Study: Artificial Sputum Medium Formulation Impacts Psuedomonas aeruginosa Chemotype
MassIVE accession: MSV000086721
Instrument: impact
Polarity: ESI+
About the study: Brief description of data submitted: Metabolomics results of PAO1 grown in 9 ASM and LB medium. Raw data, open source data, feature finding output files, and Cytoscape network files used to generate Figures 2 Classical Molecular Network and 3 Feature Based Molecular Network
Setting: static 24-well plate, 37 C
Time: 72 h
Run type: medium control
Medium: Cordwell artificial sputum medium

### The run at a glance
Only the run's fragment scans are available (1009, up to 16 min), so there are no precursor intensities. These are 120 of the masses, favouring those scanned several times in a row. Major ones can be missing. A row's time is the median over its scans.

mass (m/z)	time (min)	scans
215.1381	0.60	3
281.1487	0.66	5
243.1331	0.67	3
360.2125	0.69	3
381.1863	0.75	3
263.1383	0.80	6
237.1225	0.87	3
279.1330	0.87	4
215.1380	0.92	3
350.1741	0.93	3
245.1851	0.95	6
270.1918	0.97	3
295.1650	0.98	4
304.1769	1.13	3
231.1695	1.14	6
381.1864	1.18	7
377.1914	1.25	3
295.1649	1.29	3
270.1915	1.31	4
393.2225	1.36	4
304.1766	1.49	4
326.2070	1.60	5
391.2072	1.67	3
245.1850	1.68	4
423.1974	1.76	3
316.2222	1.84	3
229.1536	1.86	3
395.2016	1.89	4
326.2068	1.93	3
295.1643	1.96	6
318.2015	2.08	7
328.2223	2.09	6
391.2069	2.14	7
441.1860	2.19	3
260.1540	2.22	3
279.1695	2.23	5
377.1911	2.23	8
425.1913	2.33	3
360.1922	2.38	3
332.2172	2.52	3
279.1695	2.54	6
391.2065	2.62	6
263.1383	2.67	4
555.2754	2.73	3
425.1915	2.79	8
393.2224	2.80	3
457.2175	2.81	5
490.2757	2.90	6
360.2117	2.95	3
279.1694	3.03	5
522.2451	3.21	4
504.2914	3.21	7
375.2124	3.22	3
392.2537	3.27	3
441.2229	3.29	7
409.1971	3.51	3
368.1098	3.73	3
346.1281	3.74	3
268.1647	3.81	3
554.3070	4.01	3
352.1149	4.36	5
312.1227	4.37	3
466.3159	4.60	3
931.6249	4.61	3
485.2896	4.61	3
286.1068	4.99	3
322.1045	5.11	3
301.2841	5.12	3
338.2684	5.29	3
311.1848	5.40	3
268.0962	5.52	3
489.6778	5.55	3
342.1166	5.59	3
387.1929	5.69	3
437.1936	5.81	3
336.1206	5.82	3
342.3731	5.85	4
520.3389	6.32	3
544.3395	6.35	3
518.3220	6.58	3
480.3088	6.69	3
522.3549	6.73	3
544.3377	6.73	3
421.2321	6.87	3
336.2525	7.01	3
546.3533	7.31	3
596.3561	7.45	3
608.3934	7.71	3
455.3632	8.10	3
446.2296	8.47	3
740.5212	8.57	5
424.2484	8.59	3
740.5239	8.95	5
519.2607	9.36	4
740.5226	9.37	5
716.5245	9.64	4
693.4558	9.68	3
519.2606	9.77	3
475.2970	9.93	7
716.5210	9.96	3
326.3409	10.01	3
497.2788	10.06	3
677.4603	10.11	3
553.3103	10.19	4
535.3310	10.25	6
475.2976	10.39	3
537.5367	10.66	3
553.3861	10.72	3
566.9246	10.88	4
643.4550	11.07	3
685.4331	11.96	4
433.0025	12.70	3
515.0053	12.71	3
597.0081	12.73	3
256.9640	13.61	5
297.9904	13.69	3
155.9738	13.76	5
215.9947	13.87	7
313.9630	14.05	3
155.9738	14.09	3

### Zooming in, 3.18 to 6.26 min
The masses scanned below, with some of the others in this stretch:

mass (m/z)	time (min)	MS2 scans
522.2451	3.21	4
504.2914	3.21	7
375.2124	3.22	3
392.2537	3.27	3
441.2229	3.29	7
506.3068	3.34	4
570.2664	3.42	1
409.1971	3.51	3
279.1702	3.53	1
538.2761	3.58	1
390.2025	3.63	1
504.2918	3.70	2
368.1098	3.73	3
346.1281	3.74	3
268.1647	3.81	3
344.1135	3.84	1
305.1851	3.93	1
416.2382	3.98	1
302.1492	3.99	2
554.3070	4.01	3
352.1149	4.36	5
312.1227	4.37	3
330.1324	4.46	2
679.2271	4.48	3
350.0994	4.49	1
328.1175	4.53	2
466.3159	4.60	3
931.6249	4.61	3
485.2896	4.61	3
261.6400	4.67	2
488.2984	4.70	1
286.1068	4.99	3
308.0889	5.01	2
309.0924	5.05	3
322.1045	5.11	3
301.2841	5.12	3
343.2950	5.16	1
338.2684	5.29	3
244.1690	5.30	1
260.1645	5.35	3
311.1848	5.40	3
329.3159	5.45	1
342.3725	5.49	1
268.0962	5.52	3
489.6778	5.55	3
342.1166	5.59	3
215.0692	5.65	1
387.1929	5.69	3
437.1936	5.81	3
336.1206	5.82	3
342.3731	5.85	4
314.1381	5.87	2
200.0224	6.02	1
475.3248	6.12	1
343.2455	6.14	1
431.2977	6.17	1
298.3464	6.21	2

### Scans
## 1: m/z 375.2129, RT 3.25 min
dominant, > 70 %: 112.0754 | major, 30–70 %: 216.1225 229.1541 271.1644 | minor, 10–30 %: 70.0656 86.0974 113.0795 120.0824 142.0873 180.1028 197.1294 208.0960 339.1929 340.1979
C17H31N2O7+; most likely C17H30N2O7 as [M+H]+. No structure assigned. (p = 0.72).
Annotated peaks: 70.0656: C4H8N+ | 112.0754: C6H10NO+ | 216.1225: C10H18NO4+ | 229.1541: C11H21N2O3+ | 271.1644: C13H23N2O4+ | 340.1979: C17H28N2O5+•

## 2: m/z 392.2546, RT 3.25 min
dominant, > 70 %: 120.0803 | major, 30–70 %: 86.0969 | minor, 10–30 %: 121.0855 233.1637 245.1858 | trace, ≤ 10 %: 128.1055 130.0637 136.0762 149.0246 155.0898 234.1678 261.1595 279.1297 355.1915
Tentatively Phe-Ile-Leu, CCC(C)C(NC(=O)C(N)Cc1ccccc1)C(=O)NC(CC(C)C)C(=O)O or a related isomer (C21H33N3O4, [M+H]+). (p = 0.52). Class: Polypeptides.
Annotated peaks: 86.0969: C5H12N+ | 120.0803: C8H10N+ | 136.0762: C8H10NO+ | 233.1637: C14H21N2O+ | 245.1858: C12H25N2O3+ | 261.1595: C15H21N2O2+

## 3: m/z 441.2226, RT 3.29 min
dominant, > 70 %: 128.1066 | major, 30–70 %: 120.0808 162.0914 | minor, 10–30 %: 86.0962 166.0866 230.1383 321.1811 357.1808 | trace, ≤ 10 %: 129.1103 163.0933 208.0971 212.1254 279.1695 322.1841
Ion formula probably C21H33N2O8+. (p = 0.68).
Annotated peaks: 86.0962: C5H12N+ | 120.0808: C8H10N+ | 128.1066: C7H14NO+ | 162.0914: C10H12NO+ | 166.0866: C9H12NO2+ | 208.0971: C11H14NO3+ | 230.1383: C11H20NO4+ | 279.1695: C15H23N2O3+ | 321.1811: C17H25N2O4+ | 357.1808: C20H25N2O4+

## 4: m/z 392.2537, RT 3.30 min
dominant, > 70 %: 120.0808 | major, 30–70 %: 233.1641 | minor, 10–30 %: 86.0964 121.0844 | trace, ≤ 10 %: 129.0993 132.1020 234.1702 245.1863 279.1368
Tentatively Phe-Ile-Leu, CCC(C)C(NC(=O)C(N)Cc1ccccc1)C(=O)NC(CC(C)C)C(=O)O or a related isomer (C21H33N3O4, [M+H]+). (p = 0.52).
Annotated peaks: 86.0964: C5H12N+ | 120.0808: C8H10N+ | 132.1020: C6H14NO2+ | 233.1641: C14H21N2O+ | 245.1863: C12H25N2O3+

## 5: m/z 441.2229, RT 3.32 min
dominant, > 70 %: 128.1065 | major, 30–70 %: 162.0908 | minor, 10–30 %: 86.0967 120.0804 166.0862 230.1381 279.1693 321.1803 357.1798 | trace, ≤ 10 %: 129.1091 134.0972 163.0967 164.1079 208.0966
C21H33N2O8+; most likely C21H32N2O8 as [M+H]+. No structure assigned. (p = 0.87).
Annotated peaks: 86.0967: C5H12N+ | 120.0804: C8H10N+ | 128.1065: C7H14NO+ | 134.0972: C9H12N+ | 162.0908: C10H12NO+ | 166.0862: C9H12NO2+ | 208.0966: C11H14NO3+ | 230.1381: C11H20NO4+ | 279.1693: C15H23N2O3+ | 321.1803: C17H25N2O4+ | 357.1798: C20H25N2O4+
Candidates for C21H32N2O8 [M+H]+, with the chance of each: CC(C)CC(NC1OC(CO)C(O)C(O)C1O)C(=O)NC(Cc1ccccc1)C(=O)O (in silico) (0.11) | none of these (0.89)

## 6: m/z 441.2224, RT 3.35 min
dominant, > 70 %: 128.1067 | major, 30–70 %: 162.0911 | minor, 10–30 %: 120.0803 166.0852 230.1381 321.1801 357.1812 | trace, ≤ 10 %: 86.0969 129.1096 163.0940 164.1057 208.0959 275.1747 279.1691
C21H33N2O8+; most likely C21H32N2O8 as [M+H]+. No structure assigned. (p = 0.87). Class: Carboxylic acids and derivatives.
Annotated peaks: 86.0969: C5H12N+ | 120.0803: C8H10N+ | 128.1067: C7H14NO+ | 162.0911: C10H12NO+ | 166.0852: C9H12NO2+ | 208.0959: C11H14NO3+ | 230.1381: C11H20NO4+ | 275.1747: C16H23N2O2+ | 279.1691: C15H23N2O3+ | 321.1801: C17H25N2O4+ | 357.1812: C20H25N2O4+
Candidates for C21H32N2O8 [M+H]+, with the chance of each: CC(C)CC(NC1OC(CO)C(O)C(O)C1O)C(=O)NC(Cc1ccccc1)C(=O)O (in silico) (0.11) | none of these (0.89)

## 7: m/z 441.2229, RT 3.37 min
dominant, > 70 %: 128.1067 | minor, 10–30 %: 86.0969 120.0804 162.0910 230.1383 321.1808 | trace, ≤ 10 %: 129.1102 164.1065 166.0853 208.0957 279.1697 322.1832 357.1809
C21H33N2O8+; most likely C21H32N2O8 as [M+H]+. No structure assigned. (p = 0.88). Class: Carboxylic acids and derivatives.
Annotated peaks: 86.0969: C5H12N+ | 120.0804: C8H10N+ | 128.1067: C7H14NO+ | 162.0910: C10H12NO+ | 164.1065: C10H14NO+ | 166.0853: C9H12NO2+ | 208.0957: C11H14NO3+ | 230.1383: C11H20NO4+ | 279.1697: C15H23N2O3+ | 321.1808: C17H25N2O4+ | 357.1809: C20H25N2O4+
Candidates for C21H32N2O8 [M+H]+, with the chance of each: CC(C)CC(NC1OC(CO)C(O)C(O)C1O)C(=O)NC(Cc1ccccc1)C(=O)O (in silico) (0.11) | none of these (0.89)

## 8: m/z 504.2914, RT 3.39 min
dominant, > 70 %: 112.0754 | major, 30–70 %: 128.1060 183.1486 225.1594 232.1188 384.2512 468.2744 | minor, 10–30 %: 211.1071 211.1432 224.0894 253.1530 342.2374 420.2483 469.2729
C23H42N3O9+; most likely C23H41N3O9 as [M+H]+. No structure assigned. (p = 0.89).
Annotated peaks: 112.0754: C6H10NO+ | 128.1060: C7H14NO+ | 183.1486: C10H19N2O+ | 211.1071: C10H15N2O3+ | 211.1432: C11H19N2O2+ | 225.1594: C12H21N2O2+ | 232.1188: C10H18NO5+ | 253.1530: C13H21N2O3+ | 342.2374: C17H32N3O4+ | 384.2512: C21H36O6+• | 420.2483: C22H34N3O5+

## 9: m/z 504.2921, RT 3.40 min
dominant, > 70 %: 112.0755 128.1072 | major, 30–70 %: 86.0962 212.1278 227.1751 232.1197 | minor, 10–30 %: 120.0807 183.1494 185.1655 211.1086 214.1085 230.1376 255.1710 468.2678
C23H42N3O9+; most likely C23H41N3O9 as [M+H]+. No structure assigned. A better scan would help confirm this. (p = 0.88).
Annotated peaks: 86.0962: C5H12N+ | 112.0755: C6H10NO+ | 120.0807: C8H10N+ | 128.1072: C7H14NO+ | 183.1494: C10H19N2O+ | 185.1655: C10H21N2O+ | 212.1278: C11H18NO3+ | 227.1751: C12H23N2O2+ | 230.1376: C11H20NO4+ | 232.1197: C13H16N2O2+• | 255.1710: C13H23N2O3+ | 468.2678: C23H38N3O7+ loss of 2 H2O

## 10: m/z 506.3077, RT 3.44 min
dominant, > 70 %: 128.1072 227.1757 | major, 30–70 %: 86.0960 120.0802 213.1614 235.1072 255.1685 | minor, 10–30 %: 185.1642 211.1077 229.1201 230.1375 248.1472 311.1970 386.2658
Ion formula probably C23H44N3O9+. A better scan would help confirm this. (p = 0.69).
Annotated peaks: 86.0960: C5H12N+ | 120.0802: C8H10N+ | 128.1072: C7H14NO+ | 185.1642: C10H21N2O+ | 211.1077: C10H15N2O3+ | 227.1757: C12H23N2O2+ | 229.1201: C13H15N3O+• | 230.1375: C11H20NO4+ | 235.1072: C12H15N2O3+ | 255.1685: C13H23N2O3+ | 311.1970: C16H27N2O4+

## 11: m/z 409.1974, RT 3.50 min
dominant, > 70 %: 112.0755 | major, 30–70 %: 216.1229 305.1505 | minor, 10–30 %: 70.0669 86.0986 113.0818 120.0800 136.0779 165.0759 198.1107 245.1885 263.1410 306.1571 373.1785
C20H29N2O7+; most likely C20H28N2O7 as [M+H]+. No structure assigned. (p = 0.81). Class: Carboxylic acids and derivatives. A better scan would help confirm this.
Annotated peaks: 112.0755: C6H10NO+ | 120.0800: C8H10N+ | 165.0759: C6H13O5+ | 216.1229: C10H18NO4+ | 245.1885: C17H25O+ | 305.1505: C16H21N2O4+ | 306.1571: C16H22N2O4+•
Candidates for C20H28N2O7 [M+H]+, with the chance of each: CC1OC(N2CCCC2C(=O)NC(Cc2ccccc2)C(=O)O)C(O)C(O)C1O (in silico) (0.12) | none of these (0.88)

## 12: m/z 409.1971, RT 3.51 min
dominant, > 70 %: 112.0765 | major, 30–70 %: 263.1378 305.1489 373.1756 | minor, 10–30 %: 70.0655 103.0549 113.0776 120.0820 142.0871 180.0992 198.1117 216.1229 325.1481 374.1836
C20H29N2O7+; most likely C20H28N2O7 as [M+H]+. No structure assigned. (p = 0.84). Class: Carboxylic acids and derivatives. A better scan would help confirm this.
Annotated peaks: 70.0655: C4H8N+ | 103.0549: C8H7+ | 198.1117: C10H16NO3+ | 216.1229: C10H18NO4+ | 263.1378: C14H19N2O3+ | 305.1489: C16H21N2O4+ | 373.1756: C20H25N2O5+ loss of 2 H2O | 374.1836: C20H26N2O5+•
Candidates for C20H28N2O7 [M+H]+, with the chance of each: CC1OC(N2CCCC2C(=O)NC(Cc2ccccc2)C(=O)O)C(O)C(O)C1O (in silico) (0.12) | none of these (0.88)

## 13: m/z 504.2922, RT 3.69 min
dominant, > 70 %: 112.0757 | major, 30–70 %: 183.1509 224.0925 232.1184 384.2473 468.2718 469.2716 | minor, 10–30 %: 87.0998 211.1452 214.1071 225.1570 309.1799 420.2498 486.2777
Ion formula probably C26H43NNaO7+. (p = 0.54).
Annotated peaks: 112.0757: C6H10NO+ | 214.1071: C10H16NO4+ | 224.0925: C11H14NO4+ | 232.1184: C10H18NO5+

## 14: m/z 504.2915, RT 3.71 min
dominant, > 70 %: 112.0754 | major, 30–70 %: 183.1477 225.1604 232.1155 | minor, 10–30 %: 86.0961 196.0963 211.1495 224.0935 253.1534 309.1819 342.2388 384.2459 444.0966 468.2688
C23H42N3O9+; most likely C23H41N3O9 as [M+H]+. No structure assigned. A better scan would help confirm this. (p = 0.85).
Annotated peaks: 86.0961: C5H12N+ | 112.0754: C6H10NO+ | 196.0963: C10H14NO3+ | 224.0935: C14H12N2O+• | 225.1604: C12H21N2O2+ | 253.1534: C13H21N2O3+ | 309.1819: C16H25N2O4+ | 342.2388: C17H32N3O4+ | 468.2688: C23H38N3O7+ loss of 2 H2O

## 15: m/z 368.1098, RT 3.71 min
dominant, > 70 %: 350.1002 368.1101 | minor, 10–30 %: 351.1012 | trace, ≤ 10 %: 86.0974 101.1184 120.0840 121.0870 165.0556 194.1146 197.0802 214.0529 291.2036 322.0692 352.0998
Ion formula probably C20H18NO6+. A better scan would help confirm this. (p = 0.71).
Annotated peaks: 197.0802: C10H13O4+ | 322.0692: C18H12NO5+ loss of C2H6O | 350.1002: C20H16NO5+ loss of H2O | 368.1101: C20H18NO6+ (precursor)

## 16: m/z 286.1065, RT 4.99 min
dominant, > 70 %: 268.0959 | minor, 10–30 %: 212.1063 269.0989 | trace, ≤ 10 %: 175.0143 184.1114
Likely Coumarin 343, O=C(O)c1cc2cc3c4c(c2oc1=O)CCCN4CCC3 (C16H15NO4, [M+H]+). (p = 0.82).
Annotated peaks: 184.1114: C13H14N+ | 212.1063: C14H14NO+ loss of C2H2O3 | 268.0959: C16H14NO3+ loss of H2O
Candidates for C16H15NO4 [M+H]+, with the chance of each: Coumarin 343, O=C(O)c1cc2cc3c4c(c2oc1=O)CCCN4CCC3 (0.82) | none of these (0.18)

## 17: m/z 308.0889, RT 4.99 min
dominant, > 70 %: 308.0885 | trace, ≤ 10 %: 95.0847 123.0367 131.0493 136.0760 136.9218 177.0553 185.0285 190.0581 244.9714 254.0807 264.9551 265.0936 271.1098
Elutes with scan 16, and together they fit one molecule, C16H15NO4, as [M+H]+ there and [M+Na]+ here. The ion is then C16H15NNaO4+.

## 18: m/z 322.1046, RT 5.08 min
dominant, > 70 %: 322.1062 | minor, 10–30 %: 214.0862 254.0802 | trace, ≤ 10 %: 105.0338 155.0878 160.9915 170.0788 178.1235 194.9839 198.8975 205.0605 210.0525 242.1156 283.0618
Ion formula probably C17H17NNaO4+.

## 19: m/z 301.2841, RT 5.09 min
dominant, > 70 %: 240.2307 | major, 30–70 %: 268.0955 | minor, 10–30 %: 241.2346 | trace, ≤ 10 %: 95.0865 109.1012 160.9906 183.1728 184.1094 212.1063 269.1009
Tentatively lauramidopropyl dimethylamine oxide, CCCCCCCCCCCC(=O)NCCC[N+](C)(C)[O-] or a related isomer (C17H36N2O2, [M+H]+). (p = 0.69).
Annotated peaks: 240.2307: C15H30NO+ loss of C2H7NO

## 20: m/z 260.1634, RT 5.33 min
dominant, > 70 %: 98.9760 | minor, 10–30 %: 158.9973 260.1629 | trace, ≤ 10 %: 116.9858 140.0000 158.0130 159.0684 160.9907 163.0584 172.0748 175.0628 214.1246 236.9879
Reads as calcium adduct ion (CaC10H26N3O2+). (p = 0.60)

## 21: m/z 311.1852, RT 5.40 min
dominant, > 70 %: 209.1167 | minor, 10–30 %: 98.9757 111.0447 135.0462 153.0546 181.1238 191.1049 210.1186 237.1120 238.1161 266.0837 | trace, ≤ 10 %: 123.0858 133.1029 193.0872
Ion formula probably C17H27O5+. (p = 0.80).
Annotated peaks: 111.0447: C6H7O2+ | 153.0546: C8H9O3+ | 209.1167: C12H17O3+ | 237.1120: C13H17O4+ loss of C4H10O
Candidates for C17H26O5 [M+H]+, with the chance of each: COCCCOc1cc(CC(C(=O)O)C(C)C)ccc1OC (0.21) | none of these (0.79)

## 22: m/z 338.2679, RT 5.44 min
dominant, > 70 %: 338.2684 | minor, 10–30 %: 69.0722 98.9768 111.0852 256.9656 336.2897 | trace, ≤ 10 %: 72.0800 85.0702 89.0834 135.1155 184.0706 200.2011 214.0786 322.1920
Fragments with one fitting formula: 72.0800 C4H10N+.

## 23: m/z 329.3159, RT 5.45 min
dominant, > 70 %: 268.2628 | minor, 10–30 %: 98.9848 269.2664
Likely N,N-dimethyl-3-(tetradecanoylamino)propan-1-amine oxide, CCCCCCCCCCCCCC(=O)NCCC[N+](C)(C)[O-] or a close isomer (C19H40N2O2, [M+H]+). (p = 0.70).
Annotated peaks: 268.2628: C17H34NO+ loss of C2H7NO

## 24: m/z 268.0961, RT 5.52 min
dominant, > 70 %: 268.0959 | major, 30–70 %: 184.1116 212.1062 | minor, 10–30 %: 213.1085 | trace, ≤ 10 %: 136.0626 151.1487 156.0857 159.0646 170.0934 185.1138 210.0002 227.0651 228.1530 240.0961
Composition C16H14NO3+; not identified further. A better scan would help confirm this. (p = 0.98).
Annotated peaks: 184.1116: C13H14N+ loss of C3O3 | 212.1062: C14H14NO+ loss of C2O2 | 268.0959: C16H14NO3+ (precursor)

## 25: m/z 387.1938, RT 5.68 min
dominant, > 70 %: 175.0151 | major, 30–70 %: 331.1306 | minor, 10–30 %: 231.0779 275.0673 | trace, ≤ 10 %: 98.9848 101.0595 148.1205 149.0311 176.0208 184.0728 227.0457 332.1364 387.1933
Ion formula probably C19H32O6P+. (p = 0.66).
Annotated peaks: 98.9848: H4O4P+ | 101.0595: C5H9O2+ | 175.0151: C6H8O4P+ | 227.0457: C10H12O4P+ | 231.0779: C10H16O4P+ | 275.0673: C11H16O6P+ | 331.1306: C15H24O6P+ loss of C4H8 | 387.1933: C19H32O6P+ (precursor)
Candidates for C19H31O6P [M+H]+, with the chance of each: CC(C)(C)c1ccc(OP2(=O)OCC(CO)(CO)CO2)c(C(C)(C)C)c1 (in silico) (0.18) | none of these (0.82)

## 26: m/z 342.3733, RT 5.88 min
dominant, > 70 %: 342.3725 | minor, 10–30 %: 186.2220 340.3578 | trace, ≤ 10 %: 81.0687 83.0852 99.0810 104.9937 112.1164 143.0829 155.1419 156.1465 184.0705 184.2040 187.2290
Ion formula probably C22H48NO+. (p = 0.54).
Annotated peaks: 83.0852: C6H11+ | 99.0810: C6H11O+ | 155.1419: C10H19O+ | 186.2220: C12H28N+ | 342.3725: C22H48NO+ (precursor)

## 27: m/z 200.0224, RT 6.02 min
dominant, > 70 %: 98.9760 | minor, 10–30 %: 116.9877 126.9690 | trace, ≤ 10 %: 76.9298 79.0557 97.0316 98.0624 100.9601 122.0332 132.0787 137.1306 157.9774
Likely inorganic or metal-containing ion. (p = 0.80)

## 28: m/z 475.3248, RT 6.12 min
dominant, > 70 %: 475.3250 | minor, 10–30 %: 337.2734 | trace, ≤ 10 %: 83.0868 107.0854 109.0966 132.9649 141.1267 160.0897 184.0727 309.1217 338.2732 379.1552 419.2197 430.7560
Fragments with one fitting formula: 107.0854 C8H11+.

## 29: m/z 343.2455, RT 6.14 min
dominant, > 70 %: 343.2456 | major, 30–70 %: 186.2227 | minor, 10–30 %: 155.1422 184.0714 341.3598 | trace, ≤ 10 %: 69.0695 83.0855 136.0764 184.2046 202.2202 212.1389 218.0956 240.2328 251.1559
Fragments with one fitting formula: 83.0855 C6H11+, 69.0695 C5H9+.

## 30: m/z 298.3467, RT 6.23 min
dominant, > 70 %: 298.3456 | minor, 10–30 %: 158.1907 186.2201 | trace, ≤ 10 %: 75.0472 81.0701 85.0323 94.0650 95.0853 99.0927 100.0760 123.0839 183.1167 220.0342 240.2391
Composition C20H44N+; not identified further.

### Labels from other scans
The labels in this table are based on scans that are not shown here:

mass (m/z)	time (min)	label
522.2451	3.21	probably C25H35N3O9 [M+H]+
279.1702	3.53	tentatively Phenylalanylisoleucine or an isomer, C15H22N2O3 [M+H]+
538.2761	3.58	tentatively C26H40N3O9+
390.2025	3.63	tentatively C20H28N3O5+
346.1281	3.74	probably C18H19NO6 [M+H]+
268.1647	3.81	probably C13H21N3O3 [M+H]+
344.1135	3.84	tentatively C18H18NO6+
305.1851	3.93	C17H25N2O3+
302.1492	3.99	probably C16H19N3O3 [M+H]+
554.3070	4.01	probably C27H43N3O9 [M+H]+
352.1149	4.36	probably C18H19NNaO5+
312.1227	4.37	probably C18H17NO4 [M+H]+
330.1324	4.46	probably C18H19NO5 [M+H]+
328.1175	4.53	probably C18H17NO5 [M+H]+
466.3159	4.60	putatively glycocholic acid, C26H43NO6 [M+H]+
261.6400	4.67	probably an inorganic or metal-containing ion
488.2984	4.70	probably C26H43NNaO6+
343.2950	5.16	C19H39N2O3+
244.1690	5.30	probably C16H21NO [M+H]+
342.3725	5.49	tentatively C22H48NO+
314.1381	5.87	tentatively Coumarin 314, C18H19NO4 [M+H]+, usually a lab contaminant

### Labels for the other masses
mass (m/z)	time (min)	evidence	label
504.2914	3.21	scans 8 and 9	probably C23H41N3O9 [M+H]+
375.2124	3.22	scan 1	probably C17H30N2O7 [M+H]+
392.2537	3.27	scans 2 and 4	tentatively Phe-Ile-Leu or an isomer, C21H33N3O4 [M+H]+
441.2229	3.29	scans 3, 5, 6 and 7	probably C21H32N2O8 [M+H]+
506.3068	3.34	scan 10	tentatively C23H44N3O9+
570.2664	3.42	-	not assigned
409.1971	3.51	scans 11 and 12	probably C20H28N2O7 [M+H]+
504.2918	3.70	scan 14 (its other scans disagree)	probably C23H41N3O9 [M+H]+
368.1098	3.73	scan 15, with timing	tentatively C20H18NO6+, though it may just be [M+Na]+ of the molecule that gives 346.1281 (C18H19NO6)
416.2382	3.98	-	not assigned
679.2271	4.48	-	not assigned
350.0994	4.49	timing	probably [M+Na]+ of the molecule that gives 328.1175 (C18H17NO5)
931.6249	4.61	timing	probably [2M+H]+ of the molecule that gives 466.3159 (putatively glycocholic acid)
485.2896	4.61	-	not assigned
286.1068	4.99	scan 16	likely Coumarin 343, C16H15NO4 [M+H]+, usually a lab contaminant
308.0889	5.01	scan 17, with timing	probably [M+Na]+ of the molecule that gives 286.1068 (likely Coumarin 343), usually a lab contaminant
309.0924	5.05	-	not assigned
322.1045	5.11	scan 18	tentatively C17H17NNaO4+
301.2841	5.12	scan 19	tentatively lauramidopropyl dimethylamine oxide or an isomer, C17H36N2O2 [M+H]+, usually a lab contaminant
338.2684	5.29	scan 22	not assigned
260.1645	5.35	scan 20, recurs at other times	probably a calcium adduct ion (perhaps background, or a peak's tail)
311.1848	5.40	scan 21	tentatively C17H27O5+
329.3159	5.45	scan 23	likely N,N-dimethyl-3-(tetradecanoylamino)propan-1-amine oxide or an isomer, C19H40N2O2 [M+H]+, usually a lab contaminant
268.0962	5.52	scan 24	probably C16H14NO3+
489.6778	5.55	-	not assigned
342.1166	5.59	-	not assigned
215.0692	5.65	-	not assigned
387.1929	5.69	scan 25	tentatively C19H32O6P+
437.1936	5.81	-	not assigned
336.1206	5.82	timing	probably [M+Na]+ of the molecule that gives 314.1381 (tentatively Coumarin 314), usually a lab contaminant
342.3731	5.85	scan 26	tentatively C22H48NO+
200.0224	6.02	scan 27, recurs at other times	probably an inorganic or metal-containing ion (perhaps background, or a peak's tail)
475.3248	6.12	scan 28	not assigned
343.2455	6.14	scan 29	not assigned
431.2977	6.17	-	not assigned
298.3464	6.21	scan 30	probably C20H44N+

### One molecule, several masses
- At 4.53 min, 2 masses probably come from one molecule, C18H17NO5: 328.1175 [M+H]+ and 350.0994 [M+Na]+.
- At 4.60 min, 2 masses probably come from one molecule, putatively glycocholic acid (C26H43NO6): 466.3159 [M+H]+ and 931.6249 [2M+H]+.
- At 4.99 min, 2 masses probably come from one molecule, likely Coumarin 343 (C16H15NO4), usually a lab contaminant: 286.1068 [M+H]+ and 308.0889 [M+Na]+.
- At 5.87 min, 2 masses probably come from one molecule, tentatively Coumarin 314 (C18H19NO4), usually a lab contaminant: 314.1381 [M+H]+ and 336.1206 [M+Na]+.